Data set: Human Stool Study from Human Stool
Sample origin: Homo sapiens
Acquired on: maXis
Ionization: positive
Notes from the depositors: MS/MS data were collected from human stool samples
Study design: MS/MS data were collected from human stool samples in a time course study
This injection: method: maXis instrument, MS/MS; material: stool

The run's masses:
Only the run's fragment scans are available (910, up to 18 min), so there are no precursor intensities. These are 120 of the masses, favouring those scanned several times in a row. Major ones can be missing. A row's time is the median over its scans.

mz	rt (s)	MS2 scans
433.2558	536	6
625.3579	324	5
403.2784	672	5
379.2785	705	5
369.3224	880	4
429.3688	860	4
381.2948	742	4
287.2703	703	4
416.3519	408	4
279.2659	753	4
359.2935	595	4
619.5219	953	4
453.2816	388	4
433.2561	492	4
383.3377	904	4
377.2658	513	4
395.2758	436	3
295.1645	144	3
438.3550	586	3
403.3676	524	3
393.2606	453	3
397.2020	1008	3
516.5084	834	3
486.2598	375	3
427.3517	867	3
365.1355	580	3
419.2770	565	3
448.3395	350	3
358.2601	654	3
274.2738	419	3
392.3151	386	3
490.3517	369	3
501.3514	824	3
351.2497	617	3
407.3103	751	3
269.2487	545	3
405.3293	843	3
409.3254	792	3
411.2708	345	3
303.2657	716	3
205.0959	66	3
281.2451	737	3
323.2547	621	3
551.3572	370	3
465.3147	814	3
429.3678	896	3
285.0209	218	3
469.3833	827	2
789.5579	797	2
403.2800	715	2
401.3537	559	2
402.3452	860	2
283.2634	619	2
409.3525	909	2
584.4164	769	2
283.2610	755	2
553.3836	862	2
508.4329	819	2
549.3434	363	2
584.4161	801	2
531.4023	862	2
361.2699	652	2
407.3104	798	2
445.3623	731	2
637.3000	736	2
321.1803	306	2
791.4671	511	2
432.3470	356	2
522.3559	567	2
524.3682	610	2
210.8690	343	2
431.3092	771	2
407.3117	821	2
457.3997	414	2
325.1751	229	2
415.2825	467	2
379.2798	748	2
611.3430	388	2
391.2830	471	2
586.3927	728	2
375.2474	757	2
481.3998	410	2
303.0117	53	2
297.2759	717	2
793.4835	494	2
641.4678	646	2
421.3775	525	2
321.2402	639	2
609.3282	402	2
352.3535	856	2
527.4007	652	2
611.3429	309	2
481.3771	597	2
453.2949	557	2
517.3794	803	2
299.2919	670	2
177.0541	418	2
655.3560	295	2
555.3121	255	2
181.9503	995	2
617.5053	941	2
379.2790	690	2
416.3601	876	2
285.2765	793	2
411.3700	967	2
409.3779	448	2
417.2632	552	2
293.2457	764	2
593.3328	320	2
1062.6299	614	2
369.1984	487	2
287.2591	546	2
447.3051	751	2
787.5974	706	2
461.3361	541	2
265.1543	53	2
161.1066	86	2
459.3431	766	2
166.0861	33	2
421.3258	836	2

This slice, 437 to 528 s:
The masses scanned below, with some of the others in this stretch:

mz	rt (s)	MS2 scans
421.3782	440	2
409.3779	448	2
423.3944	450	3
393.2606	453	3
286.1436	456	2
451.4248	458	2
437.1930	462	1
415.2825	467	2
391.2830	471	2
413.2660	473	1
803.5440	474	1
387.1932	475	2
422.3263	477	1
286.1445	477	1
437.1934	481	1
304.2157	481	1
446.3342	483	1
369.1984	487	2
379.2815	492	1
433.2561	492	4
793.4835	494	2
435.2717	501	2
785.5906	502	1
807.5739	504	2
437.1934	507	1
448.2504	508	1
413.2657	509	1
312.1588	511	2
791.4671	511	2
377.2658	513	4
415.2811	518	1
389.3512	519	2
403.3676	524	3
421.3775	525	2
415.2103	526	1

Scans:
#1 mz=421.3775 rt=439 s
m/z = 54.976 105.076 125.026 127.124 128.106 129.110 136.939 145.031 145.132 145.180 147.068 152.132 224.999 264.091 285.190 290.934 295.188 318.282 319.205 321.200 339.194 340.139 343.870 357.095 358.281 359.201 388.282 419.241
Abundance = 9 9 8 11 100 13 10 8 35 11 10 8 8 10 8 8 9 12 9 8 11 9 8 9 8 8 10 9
Formula candidates: C26H49N2O2+ 0.13. By mass alone: 127.124 C7H15N2+.

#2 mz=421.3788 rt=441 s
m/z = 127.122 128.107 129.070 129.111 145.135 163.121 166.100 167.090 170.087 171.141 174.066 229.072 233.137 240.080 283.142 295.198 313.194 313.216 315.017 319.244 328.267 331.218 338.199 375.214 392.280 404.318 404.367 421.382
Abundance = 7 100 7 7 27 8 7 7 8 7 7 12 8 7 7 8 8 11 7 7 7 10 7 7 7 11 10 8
Formula candidates: C26H49N2O2+ 0.21. By mass alone: 145.135 C7H17N2O+, 127.122 C7H15N2+.

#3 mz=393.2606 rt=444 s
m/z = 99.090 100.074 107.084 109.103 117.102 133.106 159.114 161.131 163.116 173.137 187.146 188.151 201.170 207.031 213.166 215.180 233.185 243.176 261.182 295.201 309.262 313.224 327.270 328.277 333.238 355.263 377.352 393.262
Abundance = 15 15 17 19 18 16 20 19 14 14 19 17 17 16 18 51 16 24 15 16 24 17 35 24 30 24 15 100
Best ion formula, uncertain: C23H37O5+. A better scan would help confirm this.

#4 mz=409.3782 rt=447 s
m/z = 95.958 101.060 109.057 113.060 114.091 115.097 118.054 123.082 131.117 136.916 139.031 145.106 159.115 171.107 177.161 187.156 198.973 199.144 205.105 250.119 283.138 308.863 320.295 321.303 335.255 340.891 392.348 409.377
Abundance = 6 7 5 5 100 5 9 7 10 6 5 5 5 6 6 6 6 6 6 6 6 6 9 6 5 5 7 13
Formula candidates: C25H49N2O2+ 0.78. The first would be C25H48N2O2 as [M+H]+. If C25H49N2O2+: assigned ions: 392.348 C25H46NO2+, 320.295 C21H38NO+, 199.144 C10H19N2O2+, 159.115 C12H15+, 131.117 C6H15N2O+, 114.091 C6H12NO+, 113.060 C6H9O2+, 101.060 C5H9O2+.

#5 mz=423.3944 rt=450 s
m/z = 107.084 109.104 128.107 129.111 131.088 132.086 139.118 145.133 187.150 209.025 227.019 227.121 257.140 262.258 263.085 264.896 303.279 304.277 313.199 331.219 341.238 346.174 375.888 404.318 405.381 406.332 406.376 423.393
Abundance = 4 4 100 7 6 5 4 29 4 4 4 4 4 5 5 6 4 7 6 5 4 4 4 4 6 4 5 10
Best ion formula, uncertain: C26H51N2O2+. (p = 0.61).
Fragment ions:
- 423.393 C26H51N2O2+ precursor
- 405.381 C26H49N2O+ loss of H2O
- 145.133 C7H17N2O+
- 128.107 C7H14NO+

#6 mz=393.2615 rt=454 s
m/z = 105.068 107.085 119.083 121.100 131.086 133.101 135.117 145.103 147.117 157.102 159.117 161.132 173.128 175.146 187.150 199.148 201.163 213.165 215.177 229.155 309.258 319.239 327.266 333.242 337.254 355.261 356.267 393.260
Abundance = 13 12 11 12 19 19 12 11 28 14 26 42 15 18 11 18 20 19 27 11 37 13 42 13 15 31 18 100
Best ion formula, uncertain: C21H38NaO5+. (p = 0.50).
Fragment ions:
- 393.260 C21H38NaO5+ precursor
- 229.155 C14H22NaO+
- 213.165 C16H21+
- 201.163 C15H21+
- 199.148 C15H19+
- 161.132 C12H17+
- 159.117 C12H15+
- 157.102 C12H13+
- 147.117 C11H15+
- 135.117 C10H15+
- 133.101 C10H13+
- 131.086 C10H11+
- 121.100 C9H13+
- 107.085 C8H11+

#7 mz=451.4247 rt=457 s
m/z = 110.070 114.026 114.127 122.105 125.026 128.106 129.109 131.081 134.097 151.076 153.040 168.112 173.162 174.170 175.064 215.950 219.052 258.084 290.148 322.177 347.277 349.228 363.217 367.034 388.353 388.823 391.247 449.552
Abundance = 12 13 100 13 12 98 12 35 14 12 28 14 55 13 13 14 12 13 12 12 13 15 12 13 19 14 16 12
Formula candidates: C28H55N2O2+ 0.95. The first would be C28H54N2O2 as [M+H]+. If C28H55N2O2+: assigned product ions: 388.353 C26H46NO+, 173.162 C9H21N2O+, 151.076 C9H11O2+, 134.097 C9H12N+, 131.081 C5H11N2O2+, 128.106 C7H14NO+, 114.127 C7H16N+.

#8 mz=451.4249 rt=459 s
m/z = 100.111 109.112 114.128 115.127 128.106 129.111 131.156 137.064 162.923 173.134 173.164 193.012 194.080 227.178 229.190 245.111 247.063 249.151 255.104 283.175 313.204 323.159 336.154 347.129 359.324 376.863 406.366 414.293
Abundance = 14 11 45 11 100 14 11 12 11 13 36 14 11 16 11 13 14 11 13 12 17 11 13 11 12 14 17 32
Formula candidates: C28H55N2O2+ 0.13. Losses from the precursor: C2H7N to 406.366. By mass alone: 114.128 C7H16N+, 100.111 C6H14N+.

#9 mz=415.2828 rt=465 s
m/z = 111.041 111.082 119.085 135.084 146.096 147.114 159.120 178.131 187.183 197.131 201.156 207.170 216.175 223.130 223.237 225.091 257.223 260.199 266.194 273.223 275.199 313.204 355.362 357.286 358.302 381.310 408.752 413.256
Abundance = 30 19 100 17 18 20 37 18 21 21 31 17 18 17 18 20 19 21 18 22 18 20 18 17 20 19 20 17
Ion formula C24H40NaO4+; adduct and structure open. A better scan would help confirm this. Some main peaks are unassigned, so the spectrum may be mixed.

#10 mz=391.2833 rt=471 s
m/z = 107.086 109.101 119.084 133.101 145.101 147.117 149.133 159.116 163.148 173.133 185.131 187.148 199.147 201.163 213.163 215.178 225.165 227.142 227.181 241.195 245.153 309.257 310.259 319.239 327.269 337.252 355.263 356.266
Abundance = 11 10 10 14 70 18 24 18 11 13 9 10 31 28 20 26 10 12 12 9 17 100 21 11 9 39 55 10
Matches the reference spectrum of 12-Ketolithocholic acid. Formula C24H38O4, ion [M+H]+, structure CC(CCC(=O)O)C1CCC2C3CCC4CC(O)CCC4(C)C3CC(=O)C12C. (Lipids and lipid-like molecules > Steroids and steroid derivatives).
Fragment ions:
- 355.263 C24H35O2+ loss of 2 H2O
- 337.252 C24H33O+ loss of 3 H2O
- 327.269 C23H35O+ loss of CH2O2 + H2O
- 319.239 C24H31+
- 309.257 C23H33+
- 245.153 C16H21O2+
- 241.195 C18H25+
- 227.181 C17H23+
- 215.178 C16H23+
- 213.163 C16H21+
- 201.163 C15H21+
- 199.147 C15H19+
- 187.148 C14H19+
- 185.131 C14H17+
- 173.133 C13H17+
- 163.148 C12H19+
- 159.116 C12H15+
- 149.133 C11H17+
- 147.117 C11H15+
- 145.101 C11H13+
- 133.101 C10H13+
- 119.084 C9H11+
- 109.101 C8H13+
- 107.086 C8H11+

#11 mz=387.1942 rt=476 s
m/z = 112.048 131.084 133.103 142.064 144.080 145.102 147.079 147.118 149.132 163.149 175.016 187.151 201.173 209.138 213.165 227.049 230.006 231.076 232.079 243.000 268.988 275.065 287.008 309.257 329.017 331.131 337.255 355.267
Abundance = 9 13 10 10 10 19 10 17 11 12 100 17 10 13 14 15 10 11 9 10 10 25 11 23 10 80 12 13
Best ion formula, uncertain: C21H27N2O5+. A better scan would help confirm this. (p = 0.70).
Fragment ions:
- 331.131 C17H19N2O5+ loss of C4H8
- 275.065 C13H11N2O5+
- 231.076 C12H11N2O3+
- 209.138 C9H21O5+
- 149.132 C11H17+
- 147.079 C10H11O+
- 145.102 C11H13+
- 144.080 C10H10N+
- 142.064 C10H8N+
- 131.084 C10H11+

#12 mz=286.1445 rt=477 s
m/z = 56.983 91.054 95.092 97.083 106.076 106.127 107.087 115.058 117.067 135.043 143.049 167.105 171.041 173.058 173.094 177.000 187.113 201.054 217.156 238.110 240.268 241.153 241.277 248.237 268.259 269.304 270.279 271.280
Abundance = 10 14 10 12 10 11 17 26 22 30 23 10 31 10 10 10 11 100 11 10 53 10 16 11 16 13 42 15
Ion formula C17H20NO3+; adduct and structure open. Some main peaks are unassigned, so the spectrum may be mixed.

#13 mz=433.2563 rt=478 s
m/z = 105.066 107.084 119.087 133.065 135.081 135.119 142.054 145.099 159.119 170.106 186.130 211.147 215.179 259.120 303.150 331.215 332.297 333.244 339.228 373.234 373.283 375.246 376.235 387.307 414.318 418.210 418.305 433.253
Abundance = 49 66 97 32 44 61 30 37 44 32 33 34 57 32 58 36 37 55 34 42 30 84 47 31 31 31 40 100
Best ion formula, uncertain: C25H37O6+. Some main peaks are unassigned, so the spectrum may be mixed.

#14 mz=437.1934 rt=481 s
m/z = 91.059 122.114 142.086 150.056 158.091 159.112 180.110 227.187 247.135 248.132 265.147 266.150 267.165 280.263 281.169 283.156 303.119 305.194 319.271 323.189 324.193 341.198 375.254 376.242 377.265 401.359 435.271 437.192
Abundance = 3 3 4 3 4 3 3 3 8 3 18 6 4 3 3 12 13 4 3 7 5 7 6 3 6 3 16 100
Best ion formula, uncertain: C24H30NaO6+. Another ion of the same compound would help confirm this.

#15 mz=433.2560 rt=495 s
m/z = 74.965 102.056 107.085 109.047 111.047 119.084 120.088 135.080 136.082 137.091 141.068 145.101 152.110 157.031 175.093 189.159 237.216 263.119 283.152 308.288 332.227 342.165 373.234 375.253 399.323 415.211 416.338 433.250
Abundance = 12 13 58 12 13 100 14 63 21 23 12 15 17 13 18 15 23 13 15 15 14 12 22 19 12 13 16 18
Best ion formula, uncertain: C23H38NaO6+. A better scan would help confirm this. (p = 0.71).
Fragment ions:
- 433.250 C23H38NaO6+ precursor
- 237.216 C14H30NaO+
- 145.101 C11H13+
- 135.080 C9H11O+
- 107.085 C8H11+

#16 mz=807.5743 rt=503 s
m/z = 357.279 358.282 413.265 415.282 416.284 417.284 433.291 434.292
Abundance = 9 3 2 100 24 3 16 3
Ion formula C48H80NaO8+; adduct and structure open. (p = 1.00). Likely class: Steroids and steroid derivatives.
Fragment ions:
- 357.279 C24H37O2+

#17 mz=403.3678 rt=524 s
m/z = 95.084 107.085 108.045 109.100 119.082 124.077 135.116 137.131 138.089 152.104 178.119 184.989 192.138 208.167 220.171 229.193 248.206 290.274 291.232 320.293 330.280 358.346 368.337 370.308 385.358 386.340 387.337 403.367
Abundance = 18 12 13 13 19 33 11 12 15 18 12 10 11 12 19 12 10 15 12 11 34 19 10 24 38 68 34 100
Level 4: C26H47N2O+.
Fragment ions:
- 403.367 C26H47N2O+ precursor
- 387.337 C25H43N2O+ loss of CH4
- 386.340 C26H44NO+ loss of NH3
- 385.358 C26H45N2+ loss of H2O
- 358.346 C25H44N+ loss of CH3NO
- 330.280 C22H36NO+ loss of C4H11N
- 320.293 C21H38NO+ loss of C5H9N
- 229.193 C17H25+
- 208.167 C13H22NO+
- 192.138 C12H18NO+
- 152.104 C9H14NO+
- 138.089 C8H12NO+
- 137.131 C10H17+
- 135.116 C10H15+
- 109.100 C8H13+
- 108.045 C6H6NO+
- 107.085 C8H11+
- 95.084 C7H11+

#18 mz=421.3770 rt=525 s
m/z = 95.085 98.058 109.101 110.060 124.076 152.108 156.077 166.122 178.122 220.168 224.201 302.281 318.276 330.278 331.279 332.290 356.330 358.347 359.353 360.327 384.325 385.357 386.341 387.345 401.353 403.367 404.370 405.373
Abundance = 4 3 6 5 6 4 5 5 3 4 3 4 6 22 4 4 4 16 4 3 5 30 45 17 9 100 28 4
Best ion formula, uncertain: C26H49N2O2+. (p = 0.70).
Fragment ions:
- 403.367 C26H47N2O+ loss of H2O
- 386.341 C26H44NO+ loss of H2O + NH3
- 385.357 C26H45N2+ loss of 2 H2O
- 358.347 C25H44N+ loss of CH5NO2
- 318.276 C21H36NO+
- 302.281 C21H36N+
- 166.122 C10H16NO+
- 124.076 C7H10NO+
- 110.060 C6H8NO+
- 109.101 C8H13+

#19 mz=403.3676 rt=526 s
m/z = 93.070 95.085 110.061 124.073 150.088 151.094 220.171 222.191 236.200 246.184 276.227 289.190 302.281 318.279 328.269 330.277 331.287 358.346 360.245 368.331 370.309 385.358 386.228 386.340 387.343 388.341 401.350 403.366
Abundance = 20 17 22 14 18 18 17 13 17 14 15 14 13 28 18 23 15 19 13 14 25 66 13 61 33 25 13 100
The ion is best explained as C26H47N2O+.
Fragment ions:
- 403.366 C26H47N2O+ precursor
- 386.340 C26H44NO+ loss of NH3
- 385.358 C26H45N2+ loss of H2O
- 368.331 C26H42N+ loss of H2O + NH3
- 358.346 C25H44N+ loss of CH3NO
- 330.277 C22H36NO+ loss of C4H11N
- 318.279 C21H36NO+ loss of C5H11N
- 302.281 C21H36N+
- 246.184 C16H24NO+
- 236.200 C15H26NO+
- 124.073 C7H10NO+
- 95.085 C7H11+
- 93.070 C7H9+

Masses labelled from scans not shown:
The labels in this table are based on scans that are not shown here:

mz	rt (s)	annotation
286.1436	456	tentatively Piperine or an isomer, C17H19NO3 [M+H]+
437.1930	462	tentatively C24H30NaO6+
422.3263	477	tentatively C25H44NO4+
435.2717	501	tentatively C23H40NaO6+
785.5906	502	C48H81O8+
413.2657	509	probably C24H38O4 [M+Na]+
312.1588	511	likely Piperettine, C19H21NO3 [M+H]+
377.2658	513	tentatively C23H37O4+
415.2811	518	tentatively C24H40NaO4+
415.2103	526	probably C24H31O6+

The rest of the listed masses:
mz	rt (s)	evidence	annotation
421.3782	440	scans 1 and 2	not assigned
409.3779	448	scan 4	not assigned
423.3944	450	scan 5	tentatively C26H51N2O2+
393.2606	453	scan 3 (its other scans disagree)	tentatively C23H37O5+
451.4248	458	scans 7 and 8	not assigned
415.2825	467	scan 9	probably C24H40NaO4+ (the spectrum may be mixed)
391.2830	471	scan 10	putatively 12-Ketolithocholic acid, C24H38O4 [M+H]+
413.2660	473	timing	probably [M+Na]+ of the molecule that gives 391.2830 (putatively 12-Ketolithocholic acid)
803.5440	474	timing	probably [2M+Na]+ of the molecule that gives 391.2830 (putatively 12-Ketolithocholic acid)
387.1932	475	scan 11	tentatively C21H27N2O5+
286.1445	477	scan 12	probably C17H20NO3+ (the spectrum may be mixed)
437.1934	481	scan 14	tentatively C24H30NaO6+
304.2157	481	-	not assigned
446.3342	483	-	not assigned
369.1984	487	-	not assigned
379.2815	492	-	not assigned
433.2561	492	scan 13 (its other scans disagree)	tentatively C25H37O6+ (the spectrum may be mixed)
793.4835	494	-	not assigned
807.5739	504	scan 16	C48H80NaO8+
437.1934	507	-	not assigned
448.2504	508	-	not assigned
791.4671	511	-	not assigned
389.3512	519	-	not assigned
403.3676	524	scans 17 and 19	C26H47N2O+
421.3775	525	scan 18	tentatively C26H49N2O2+

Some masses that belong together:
- At 471 s, 3 masses probably come from one molecule, putatively 12-Ketolithocholic acid (C24H38O4): 391.2830 [M+H]+, 413.2660 [M+Na]+ and 803.5440 [2M+Na]+.